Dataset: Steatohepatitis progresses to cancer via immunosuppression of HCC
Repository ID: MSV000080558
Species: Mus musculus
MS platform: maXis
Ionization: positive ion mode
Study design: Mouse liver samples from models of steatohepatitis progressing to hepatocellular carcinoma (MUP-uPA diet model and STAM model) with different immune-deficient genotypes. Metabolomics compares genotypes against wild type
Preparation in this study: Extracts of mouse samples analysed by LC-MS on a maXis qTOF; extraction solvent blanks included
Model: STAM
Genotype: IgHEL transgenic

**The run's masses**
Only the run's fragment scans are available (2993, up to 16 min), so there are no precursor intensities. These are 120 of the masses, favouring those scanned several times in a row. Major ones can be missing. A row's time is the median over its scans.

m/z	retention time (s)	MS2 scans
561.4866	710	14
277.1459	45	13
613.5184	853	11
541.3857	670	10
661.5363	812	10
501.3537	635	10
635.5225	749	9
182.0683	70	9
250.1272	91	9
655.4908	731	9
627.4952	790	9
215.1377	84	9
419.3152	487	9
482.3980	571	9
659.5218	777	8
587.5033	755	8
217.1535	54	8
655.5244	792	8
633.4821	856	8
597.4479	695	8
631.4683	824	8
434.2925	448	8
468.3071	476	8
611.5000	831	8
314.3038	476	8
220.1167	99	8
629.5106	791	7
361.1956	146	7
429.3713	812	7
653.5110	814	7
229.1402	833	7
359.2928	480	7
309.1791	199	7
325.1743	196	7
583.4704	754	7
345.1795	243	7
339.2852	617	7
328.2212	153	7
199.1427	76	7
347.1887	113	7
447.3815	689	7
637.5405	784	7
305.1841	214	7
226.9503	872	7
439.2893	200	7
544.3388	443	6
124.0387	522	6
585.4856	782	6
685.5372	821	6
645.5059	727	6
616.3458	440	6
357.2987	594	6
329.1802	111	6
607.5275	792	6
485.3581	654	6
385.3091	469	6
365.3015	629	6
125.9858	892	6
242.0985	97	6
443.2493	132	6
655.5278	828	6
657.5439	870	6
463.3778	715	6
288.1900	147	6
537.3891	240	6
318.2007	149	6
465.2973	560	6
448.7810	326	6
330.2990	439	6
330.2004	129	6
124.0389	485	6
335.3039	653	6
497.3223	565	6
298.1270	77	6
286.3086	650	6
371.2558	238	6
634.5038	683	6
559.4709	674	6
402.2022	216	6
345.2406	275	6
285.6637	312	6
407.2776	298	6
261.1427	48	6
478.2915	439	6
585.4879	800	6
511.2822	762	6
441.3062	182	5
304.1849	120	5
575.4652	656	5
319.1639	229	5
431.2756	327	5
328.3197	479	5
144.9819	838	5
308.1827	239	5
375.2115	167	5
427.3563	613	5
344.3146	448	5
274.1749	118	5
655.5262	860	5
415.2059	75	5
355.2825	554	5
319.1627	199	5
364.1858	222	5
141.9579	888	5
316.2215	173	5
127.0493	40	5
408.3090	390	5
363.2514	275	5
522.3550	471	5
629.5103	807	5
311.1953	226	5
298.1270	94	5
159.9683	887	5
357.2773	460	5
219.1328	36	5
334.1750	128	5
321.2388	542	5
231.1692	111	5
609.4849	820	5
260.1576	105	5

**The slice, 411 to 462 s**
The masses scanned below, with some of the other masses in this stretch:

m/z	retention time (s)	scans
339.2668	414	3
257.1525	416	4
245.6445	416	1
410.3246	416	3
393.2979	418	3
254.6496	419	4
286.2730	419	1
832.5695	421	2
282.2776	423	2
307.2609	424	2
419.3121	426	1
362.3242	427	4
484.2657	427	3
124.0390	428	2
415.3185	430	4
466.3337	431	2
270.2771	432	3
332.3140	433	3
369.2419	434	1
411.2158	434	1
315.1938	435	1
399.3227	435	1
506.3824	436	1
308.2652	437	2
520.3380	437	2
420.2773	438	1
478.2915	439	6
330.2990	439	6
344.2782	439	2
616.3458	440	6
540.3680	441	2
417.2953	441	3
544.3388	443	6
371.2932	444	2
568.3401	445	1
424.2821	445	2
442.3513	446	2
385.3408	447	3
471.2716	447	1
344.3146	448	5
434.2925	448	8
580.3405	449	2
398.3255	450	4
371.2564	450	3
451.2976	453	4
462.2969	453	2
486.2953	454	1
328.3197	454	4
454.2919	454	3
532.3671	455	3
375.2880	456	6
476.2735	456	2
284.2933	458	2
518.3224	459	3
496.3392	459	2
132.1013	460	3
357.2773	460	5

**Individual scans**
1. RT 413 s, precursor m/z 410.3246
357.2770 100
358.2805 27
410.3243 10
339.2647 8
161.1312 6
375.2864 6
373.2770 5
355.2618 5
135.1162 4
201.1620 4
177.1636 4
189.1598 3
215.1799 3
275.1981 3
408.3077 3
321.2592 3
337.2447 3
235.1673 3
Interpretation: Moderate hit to Deoxycholic acid, CC(CCC(=O)O)C1CCC2C3CCC4CC(O)CCC4(C)C3CC(O)C12C; C24H40O4 as [M+NH4]+. The formula is firmer than the structure. Ambiguous: ChenoDeoxyCholic acid (CC(CCC(=O)O)C1CCC2C3C(O)CC4CC(O)CCC4(C)C3CCC12C) fits too. Belongs to Lipids and lipid-like molecules > Steroids and steroid derivatives.
Peak assignments: 135.1162 C10H15+; 161.1312 C12H17+; 215.1799 C16H23+; 339.2647 C24H35O+; 357.2770 C24H37O2+ (2 H2O + NH3 lost); 375.2864 C24H39O3+ (H2O + NH3 lost); 410.3243 C24H44NO4+ (precursor)

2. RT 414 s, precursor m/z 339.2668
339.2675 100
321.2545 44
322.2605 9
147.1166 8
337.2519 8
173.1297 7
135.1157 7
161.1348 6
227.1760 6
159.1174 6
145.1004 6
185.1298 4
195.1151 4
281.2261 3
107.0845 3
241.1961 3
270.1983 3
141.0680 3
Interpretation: Tentative composition C24H35O+. Estimated probability 0.77.
Peak assignments: 107.0845 C8H11+; 135.1157 C10H15+; 141.0680 C11H9+; 145.1004 C11H13+; 147.1166 C11H15+; 159.1174 C12H15+; 195.1151 C15H15+; 241.1961 C18H25+ (C6H10O lost); 281.2261 C21H29+ (C3H6O lost); 321.2545 C24H33+ (H2O lost); 339.2675 C24H35O+ (precursor)

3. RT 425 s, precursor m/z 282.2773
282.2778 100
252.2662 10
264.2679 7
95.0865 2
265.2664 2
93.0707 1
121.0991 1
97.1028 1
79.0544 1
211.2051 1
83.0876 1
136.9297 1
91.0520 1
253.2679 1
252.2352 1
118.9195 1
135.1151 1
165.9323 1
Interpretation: The ion is C18H36NO+. Estimated probability 1.00.
Peak assignments: 79.0544 C6H7+; 93.0707 C7H9+; 95.0865 C7H11+; 135.1151 C10H15+; 211.2051 C14H27O+ (C4H9N lost); 252.2662 C17H34N+ (CH2O lost); 264.2679 C18H34N+ (H2O lost); 282.2778 C18H36NO+ (precursor)

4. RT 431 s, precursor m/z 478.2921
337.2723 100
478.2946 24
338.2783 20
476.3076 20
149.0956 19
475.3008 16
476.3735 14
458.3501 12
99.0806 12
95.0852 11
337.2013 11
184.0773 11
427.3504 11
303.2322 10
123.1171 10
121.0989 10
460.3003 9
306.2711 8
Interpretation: The ion is C23H45NO7P+. Estimated probability 0.97. Class: Glycerophospholipids.
Peak assignments: 95.0852 C7H11+; 99.0806 C6H11O+; 123.1171 C9H15+; 149.0956 C10H13O+; 303.2322 C20H31O2+; 337.2723 C21H37O3+; 478.2946 C23H45NO7P+ (precursor)

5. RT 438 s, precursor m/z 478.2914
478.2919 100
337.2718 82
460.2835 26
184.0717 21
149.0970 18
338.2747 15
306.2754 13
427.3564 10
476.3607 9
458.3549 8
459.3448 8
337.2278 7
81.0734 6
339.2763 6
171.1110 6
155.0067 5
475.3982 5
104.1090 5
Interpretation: The ion is C23H45NO7P+. Estimated probability 0.99. Class: Glycerophospholipids.
Peak assignments: 184.0717 C5H15NO4P+; 306.2754 C20H36NO+; 337.2718 C21H37O3+; 460.2835 C23H43NO6P+ (H2O lost); 478.2919 C23H45NO7P+ (precursor)

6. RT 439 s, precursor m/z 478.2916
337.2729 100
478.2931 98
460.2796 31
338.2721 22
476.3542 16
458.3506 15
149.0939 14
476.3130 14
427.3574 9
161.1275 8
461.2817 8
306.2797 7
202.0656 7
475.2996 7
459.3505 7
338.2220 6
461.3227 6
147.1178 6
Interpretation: The ion is C23H45NO7P+. Estimated probability 0.99. Class: Glycerophospholipids.
Peak assignments: 306.2797 C20H36NO+; 337.2729 C21H37O3+; 460.2796 C23H43NO6P+ (H2O lost); 478.2931 C23H45NO7P+ (precursor)

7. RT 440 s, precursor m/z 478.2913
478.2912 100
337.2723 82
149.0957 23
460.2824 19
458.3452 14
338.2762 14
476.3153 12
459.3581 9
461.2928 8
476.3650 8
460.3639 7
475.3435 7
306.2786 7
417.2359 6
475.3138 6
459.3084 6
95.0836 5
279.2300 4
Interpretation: [M+H]+ of LPE 18:2, C23H44NO7P (rule-based lipid annotation).
Peak assignments: 149.0957 C10H13O+; 279.2300 C18H31O2+; 306.2786 C20H36NO+; 337.2723 C21H37O3+; 417.2359 C21H38O6P+ (C2H7NO lost); 460.2824 C23H43NO6P+ (H2O lost); 478.2912 C23H45NO7P+ (precursor)

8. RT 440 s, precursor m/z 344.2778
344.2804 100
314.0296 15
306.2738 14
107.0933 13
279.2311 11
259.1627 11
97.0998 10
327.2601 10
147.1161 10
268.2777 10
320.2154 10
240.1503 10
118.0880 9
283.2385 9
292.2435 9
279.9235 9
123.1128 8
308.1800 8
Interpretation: Tentative composition C19H38NO4+.

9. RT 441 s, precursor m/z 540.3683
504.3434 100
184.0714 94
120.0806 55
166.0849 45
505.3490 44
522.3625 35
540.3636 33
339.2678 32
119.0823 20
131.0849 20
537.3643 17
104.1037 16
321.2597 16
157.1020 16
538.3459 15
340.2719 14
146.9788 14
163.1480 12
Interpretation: [M+H]+ of C33H49NO5. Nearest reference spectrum Phenylalanine conjugated chenodeoxycholic acid, CC(CCC(=O)NC(Cc1ccccc1)C(=O)O)C1CCC2C3C(O)CC4CC(O)CCC4(C)C3CCC12C; the fit is partial, so an isomer is as likely. Compound class: Lipids and lipid-like molecules > Steroids and steroid derivatives.
Peak assignments: 120.0806 C8H10N+; 131.0849 C10H11+; 166.0849 C9H12NO2+; 321.2597 C17H37O5+; 339.2678 C24H35O+; 504.3434 C33H46NO3+ (2 H2O lost); 540.3636 C33H50NO5+ (precursor)

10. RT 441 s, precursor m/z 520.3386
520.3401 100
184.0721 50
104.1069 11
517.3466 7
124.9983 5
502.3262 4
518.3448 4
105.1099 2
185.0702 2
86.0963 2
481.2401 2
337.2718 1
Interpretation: Fragments are those of a lysophosphatidylcholine. Mass fits LPC 18:2, C26H50NO7P, as [M+H]+. Double-bond position and branching are not determined.
Peak assignments: 86.0963 C5H12N+; 104.1069 C5H14NO+; 124.9983 C2H6O4P+; 184.0721 C5H15NO4P+; 502.3262 C26H49NO6P+ (H2O lost); 520.3401 C26H51NO7P+ (precursor)

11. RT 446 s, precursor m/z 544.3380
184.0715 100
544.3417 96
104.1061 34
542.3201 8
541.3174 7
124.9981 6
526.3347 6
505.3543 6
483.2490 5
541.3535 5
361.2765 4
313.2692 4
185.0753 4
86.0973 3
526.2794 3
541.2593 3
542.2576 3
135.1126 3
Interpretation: Fragments are those of a lysophosphatidylcholine. Mass fits LPC 20:4, C28H50NO7P, as [M+H]+.
Peak assignments: 104.1061 C5H14NO+; 124.9981 C2H6O4P+; 184.0715 C5H15NO4P+; 544.3417 C28H51NO7P+ (precursor)

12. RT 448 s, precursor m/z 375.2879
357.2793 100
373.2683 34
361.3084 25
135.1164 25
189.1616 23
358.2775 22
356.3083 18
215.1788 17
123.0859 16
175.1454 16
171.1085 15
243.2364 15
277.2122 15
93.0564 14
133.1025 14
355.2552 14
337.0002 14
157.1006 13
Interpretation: The ion is C24H39O3+. Much of the strong signal is not assigned to this ion.

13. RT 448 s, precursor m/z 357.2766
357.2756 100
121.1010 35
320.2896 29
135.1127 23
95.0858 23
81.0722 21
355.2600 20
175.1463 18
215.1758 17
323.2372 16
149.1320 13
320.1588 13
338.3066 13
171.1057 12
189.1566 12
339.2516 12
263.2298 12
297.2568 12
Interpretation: The ion is C24H37O2+. A better scan would help confirm this.

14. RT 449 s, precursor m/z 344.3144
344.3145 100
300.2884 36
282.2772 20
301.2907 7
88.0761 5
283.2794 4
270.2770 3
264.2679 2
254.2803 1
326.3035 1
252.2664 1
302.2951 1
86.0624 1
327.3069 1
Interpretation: Ion C20H42NO3+, likely [M+H]+ of C20H41NO3; structure open. Estimated probability 0.74.
Possible structures for C20H41NO3 [M+H]+ (probability): 4-(hydroxymethyl)-2-methyl-6-tetradecyl-1,3-oxazinan-5-ol, CCCCCCCCCCCCCCC1OC(C)NC(CO)C1O 0.10; other 0.90
Peak assignments: 88.0761 C4H10NO+; 264.2679 C18H34N+; 270.2770 C17H36NO+ (C3H6O2 lost); 282.2772 C18H36NO+ (C2H6O2 lost); 300.2884 C18H38NO2+ (C2H4O lost); 344.3145 C20H42NO3+ (precursor)

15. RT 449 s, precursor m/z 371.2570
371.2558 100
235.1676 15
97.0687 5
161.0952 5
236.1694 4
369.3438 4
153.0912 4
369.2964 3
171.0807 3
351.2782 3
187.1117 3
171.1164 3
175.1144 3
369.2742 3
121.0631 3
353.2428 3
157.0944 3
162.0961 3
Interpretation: The ion is C24H35O3+. Possibly formed in the source.

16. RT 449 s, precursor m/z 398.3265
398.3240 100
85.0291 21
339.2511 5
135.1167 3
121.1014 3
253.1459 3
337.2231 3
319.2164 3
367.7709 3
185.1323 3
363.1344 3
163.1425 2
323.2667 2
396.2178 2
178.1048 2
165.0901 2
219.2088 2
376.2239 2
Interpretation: Tentative composition C23H44NO4+. Estimated probability 0.84. Class: Fatty Acyls.
Peak assignments: 85.0291 C4H5O2+; 121.1014 C9H13+; 135.1167 C10H15+; 165.0901 C10H13O2+; 185.1323 C14H17+; 219.2088 C16H27+; 339.2511 C20H35O4+ (C3H9N lost); 398.3240 C23H44NO4+ (precursor)

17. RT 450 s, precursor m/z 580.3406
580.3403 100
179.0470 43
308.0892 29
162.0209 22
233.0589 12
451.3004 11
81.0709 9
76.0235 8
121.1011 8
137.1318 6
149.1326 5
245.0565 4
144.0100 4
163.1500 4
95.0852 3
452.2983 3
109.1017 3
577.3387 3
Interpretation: Tentatively CC(C)=CCCC(C)=CCCC(C)=CCCC(C)=CCSCC(NC(=O)CCC(N)C(=O)O)C(=O)NCC(=O)O or a related isomer (C30H49N3O6S, [M+H]+). Estimated probability 0.64. Class: Carboxylic acids and derivatives.
Peak assignments: 95.0852 C7H11+; 109.1017 C8H13+; 121.1011 C9H13+; 137.1318 C10H17+; 144.0100 C5H6NO2S+; 149.1326 C11H17+; 162.0209 C5H8NO3S+; 580.3403 C30H50N3O6S+ (precursor)

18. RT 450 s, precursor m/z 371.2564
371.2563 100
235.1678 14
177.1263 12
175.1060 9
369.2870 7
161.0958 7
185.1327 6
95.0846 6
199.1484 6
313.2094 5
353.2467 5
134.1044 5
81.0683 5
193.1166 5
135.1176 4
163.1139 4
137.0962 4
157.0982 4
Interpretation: Tentative composition C17H40O6P+. Possibly formed in the source.

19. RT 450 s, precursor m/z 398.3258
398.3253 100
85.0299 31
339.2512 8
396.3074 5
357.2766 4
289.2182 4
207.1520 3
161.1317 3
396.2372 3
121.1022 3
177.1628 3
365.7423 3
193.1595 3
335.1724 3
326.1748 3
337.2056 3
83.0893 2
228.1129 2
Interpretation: The ion is C23H44NO4+.

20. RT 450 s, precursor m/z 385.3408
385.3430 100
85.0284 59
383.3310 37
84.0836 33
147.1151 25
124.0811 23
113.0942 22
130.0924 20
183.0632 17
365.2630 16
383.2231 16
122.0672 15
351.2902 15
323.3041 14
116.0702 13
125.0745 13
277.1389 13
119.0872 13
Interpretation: Tentative composition C22H45N2O3+. A better scan would help confirm this. Much of the strong signal is not assigned to this ion.

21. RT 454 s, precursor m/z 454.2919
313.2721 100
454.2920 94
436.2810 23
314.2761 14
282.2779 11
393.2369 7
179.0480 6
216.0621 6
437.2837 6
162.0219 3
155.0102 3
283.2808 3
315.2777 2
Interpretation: [M+H]+ of LPE 16:0, C21H44NO7P (rule-based lipid annotation). The spectrum gives chain length, not branching or attachment site.
Peak assignments: 216.0621 C5H15NO6P+; 282.2779 C18H36NO+; 313.2721 C19H37O3+; 393.2369 C19H38O6P+ (C2H7NO lost); 436.2810 C21H43NO6P+ (H2O lost); 454.2920 C21H45NO7P+ (precursor)

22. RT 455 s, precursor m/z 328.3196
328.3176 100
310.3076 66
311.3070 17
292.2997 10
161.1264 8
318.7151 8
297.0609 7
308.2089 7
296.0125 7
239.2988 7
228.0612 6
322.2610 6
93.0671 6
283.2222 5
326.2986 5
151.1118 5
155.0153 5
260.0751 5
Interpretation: The ion is C20H42NO2+. Estimated probability 0.99.
Peak assignments: 151.1118 C10H15O+; 292.2997 C20H38N+ (2 H2O lost); 310.3076 C20H40NO+ (H2O lost); 328.3176 C20H42NO2+ (precursor)

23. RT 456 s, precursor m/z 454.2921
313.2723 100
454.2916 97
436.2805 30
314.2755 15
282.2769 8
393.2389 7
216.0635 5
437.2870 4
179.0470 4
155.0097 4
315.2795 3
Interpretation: Lipid: LPE 16:0 (C21H44NO7P, [M+H]+).
Peak assignments: 282.2769 C18H36NO+; 313.2723 C19H37O3+; 393.2389 C19H38O6P+ (C2H7NO lost); 436.2805 C21H43NO6P+ (H2O lost); 454.2916 C21H45NO7P+ (precursor)

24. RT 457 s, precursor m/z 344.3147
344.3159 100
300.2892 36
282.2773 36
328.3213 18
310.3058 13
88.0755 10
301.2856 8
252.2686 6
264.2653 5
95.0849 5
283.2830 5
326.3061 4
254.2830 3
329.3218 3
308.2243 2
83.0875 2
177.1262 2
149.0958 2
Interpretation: The ion is C20H42NO3+. Estimated probability 0.98.
Possible structures for C20H41NO3 [M+H]+ (probability): CCCCCCCCCCCCCCCCNC(C(=O)O)C(C)O 0.06; 4-(hydroxymethyl)-2-methyl-6-tetradecyl-1,3-oxazinan-5-ol, CCCCCCCCCCCCCCC1OC(C)NC(CO)C1O 0.04; other 0.90
Peak assignments: 88.0755 C4H10NO+; 95.0849 C7H11+; 149.0958 C10H13O+; 177.1262 C12H17O+; 252.2686 C17H34N+ (C3H8O3 lost); 254.2830 C17H36N+ (C3H6O3 lost); 264.2653 C18H34N+; 282.2773 C18H36NO+ (C2H6O2 lost); 300.2892 C18H38NO2+ (C2H4O lost); 326.3061 C20H40NO2+ (H2O lost); 344.3159 C20H42NO3+ (precursor)

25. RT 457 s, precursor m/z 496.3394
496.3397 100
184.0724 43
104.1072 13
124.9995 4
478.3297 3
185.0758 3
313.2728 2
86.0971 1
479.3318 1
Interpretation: [M+H]+ of LPC 16:0, C24H50NO7P (rule-based lipid annotation).
Peak assignments: 104.1072 C5H14NO+; 124.9995 C2H6O4P+; 184.0724 C5H15NO4P+; 313.2728 C19H37O3+; 478.3297 C24H49NO6P+ (H2O lost); 496.3397 C24H51NO7P+ (precursor)

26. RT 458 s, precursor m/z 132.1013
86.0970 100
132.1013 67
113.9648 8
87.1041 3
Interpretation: Ion C6H14NO2+, likely [M+H]+ of C6H13NO2; structure open. Estimated probability 0.96. Class: Carboxylic acids and derivatives.
Peak assignments: 86.0970 C5H12N+ (CH2O2 lost); 132.1013 C6H14NO2+ (precursor)

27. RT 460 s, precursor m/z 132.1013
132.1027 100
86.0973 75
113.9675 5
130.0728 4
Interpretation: Ion C6H14NO2+, likely [M+H]+ of C6H13NO2; structure open. Estimated probability 0.96. Class: Carboxylic acids and derivatives.
Peak assignments: 86.0973 C5H12N+ (CH2O2 lost); 132.1027 C6H14NO2+ (precursor)

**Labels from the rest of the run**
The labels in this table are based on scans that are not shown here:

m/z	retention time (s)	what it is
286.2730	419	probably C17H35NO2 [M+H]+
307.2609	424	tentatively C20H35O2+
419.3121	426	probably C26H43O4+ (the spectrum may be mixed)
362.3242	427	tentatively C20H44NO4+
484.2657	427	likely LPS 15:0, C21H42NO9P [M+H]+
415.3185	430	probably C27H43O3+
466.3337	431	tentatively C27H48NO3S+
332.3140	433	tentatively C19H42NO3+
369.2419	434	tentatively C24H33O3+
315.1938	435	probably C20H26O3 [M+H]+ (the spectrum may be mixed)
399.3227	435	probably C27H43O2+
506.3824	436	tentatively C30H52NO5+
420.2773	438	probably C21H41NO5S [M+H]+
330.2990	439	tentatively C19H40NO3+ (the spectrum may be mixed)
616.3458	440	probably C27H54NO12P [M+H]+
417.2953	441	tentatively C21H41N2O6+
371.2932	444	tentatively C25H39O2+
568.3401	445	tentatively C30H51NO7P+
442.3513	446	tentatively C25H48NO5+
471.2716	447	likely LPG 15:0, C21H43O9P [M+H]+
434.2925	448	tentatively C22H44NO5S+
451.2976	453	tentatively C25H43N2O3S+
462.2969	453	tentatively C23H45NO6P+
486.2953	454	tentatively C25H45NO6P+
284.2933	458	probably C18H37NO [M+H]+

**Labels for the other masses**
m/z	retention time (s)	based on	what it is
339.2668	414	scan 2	tentatively C24H35O+
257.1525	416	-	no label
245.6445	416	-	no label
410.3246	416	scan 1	tentatively Deoxycholic acid or an isomer, C24H40O4 [M+NH4]+
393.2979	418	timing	probably [M+H]+ of the molecule that gives 410.3246 (tentatively Deoxycholic acid or an isomer)
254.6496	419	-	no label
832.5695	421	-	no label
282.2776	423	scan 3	C18H36NO+
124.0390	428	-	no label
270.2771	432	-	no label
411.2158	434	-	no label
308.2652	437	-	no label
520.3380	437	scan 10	LPC 18:2, C26H50NO7P [M+H]+
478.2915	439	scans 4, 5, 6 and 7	LPE 18:2, C23H44NO7P [M+H]+
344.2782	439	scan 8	tentatively C19H38NO4+
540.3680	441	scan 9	tentatively Phenylalanine conjugated chenodeoxycholic acid or an isomer, C33H49NO5 [M+H]+
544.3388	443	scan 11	LPC 20:4, C28H50NO7P [M+H]+
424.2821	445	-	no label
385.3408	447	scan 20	tentatively C22H45N2O3+ (the spectrum may be mixed)
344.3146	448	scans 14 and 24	probably C20H41NO3 [M+H]+
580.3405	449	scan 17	tentatively CC(C)=CCCC(C)=CCCC(C)=CCCC(C)=CCSCC(NC(=O)CCC(N)C(=O)O)C(=O)NCC(=O)O or an isomer, C30H49N3O6S [M+H]+
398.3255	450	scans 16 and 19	tentatively C23H44NO4+
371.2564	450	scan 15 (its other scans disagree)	probably C24H35O3+
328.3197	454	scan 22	C20H42NO2+
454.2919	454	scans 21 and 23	LPE 16:0, C21H44NO7P [M+H]+
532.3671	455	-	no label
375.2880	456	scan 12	probably C24H39O3+ (the spectrum may be mixed)
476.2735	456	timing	probably [M+Na]+ of the molecule that gives 454.2919 (LPE 16:0)
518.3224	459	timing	probably [M+Na]+ of the molecule that gives 496.3392 (LPC 16:0)
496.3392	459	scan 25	LPC 16:0, C24H50NO7P [M+H]+
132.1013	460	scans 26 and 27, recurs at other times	probably C6H13NO2 [M+H]+ (perhaps background, or a peak's tail)
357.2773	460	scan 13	probably C24H37O2+

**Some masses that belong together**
- At 416 s, 2 masses probably come from one molecule, tentatively Deoxycholic acid or an isomer (C24H40O4): 410.3246 [M+NH4]+ and 393.2979 [M+H]+.
- At 454 s, 2 masses probably come from one molecule, LPE 16:0 (C21H44NO7P): 454.2919 [M+H]+ and 476.2735 [M+Na]+.
- At 459 s, 2 masses probably come from one molecule, LPC 16:0 (C24H50NO7P): 496.3392 [M+H]+ and 518.3224 [M+Na]+.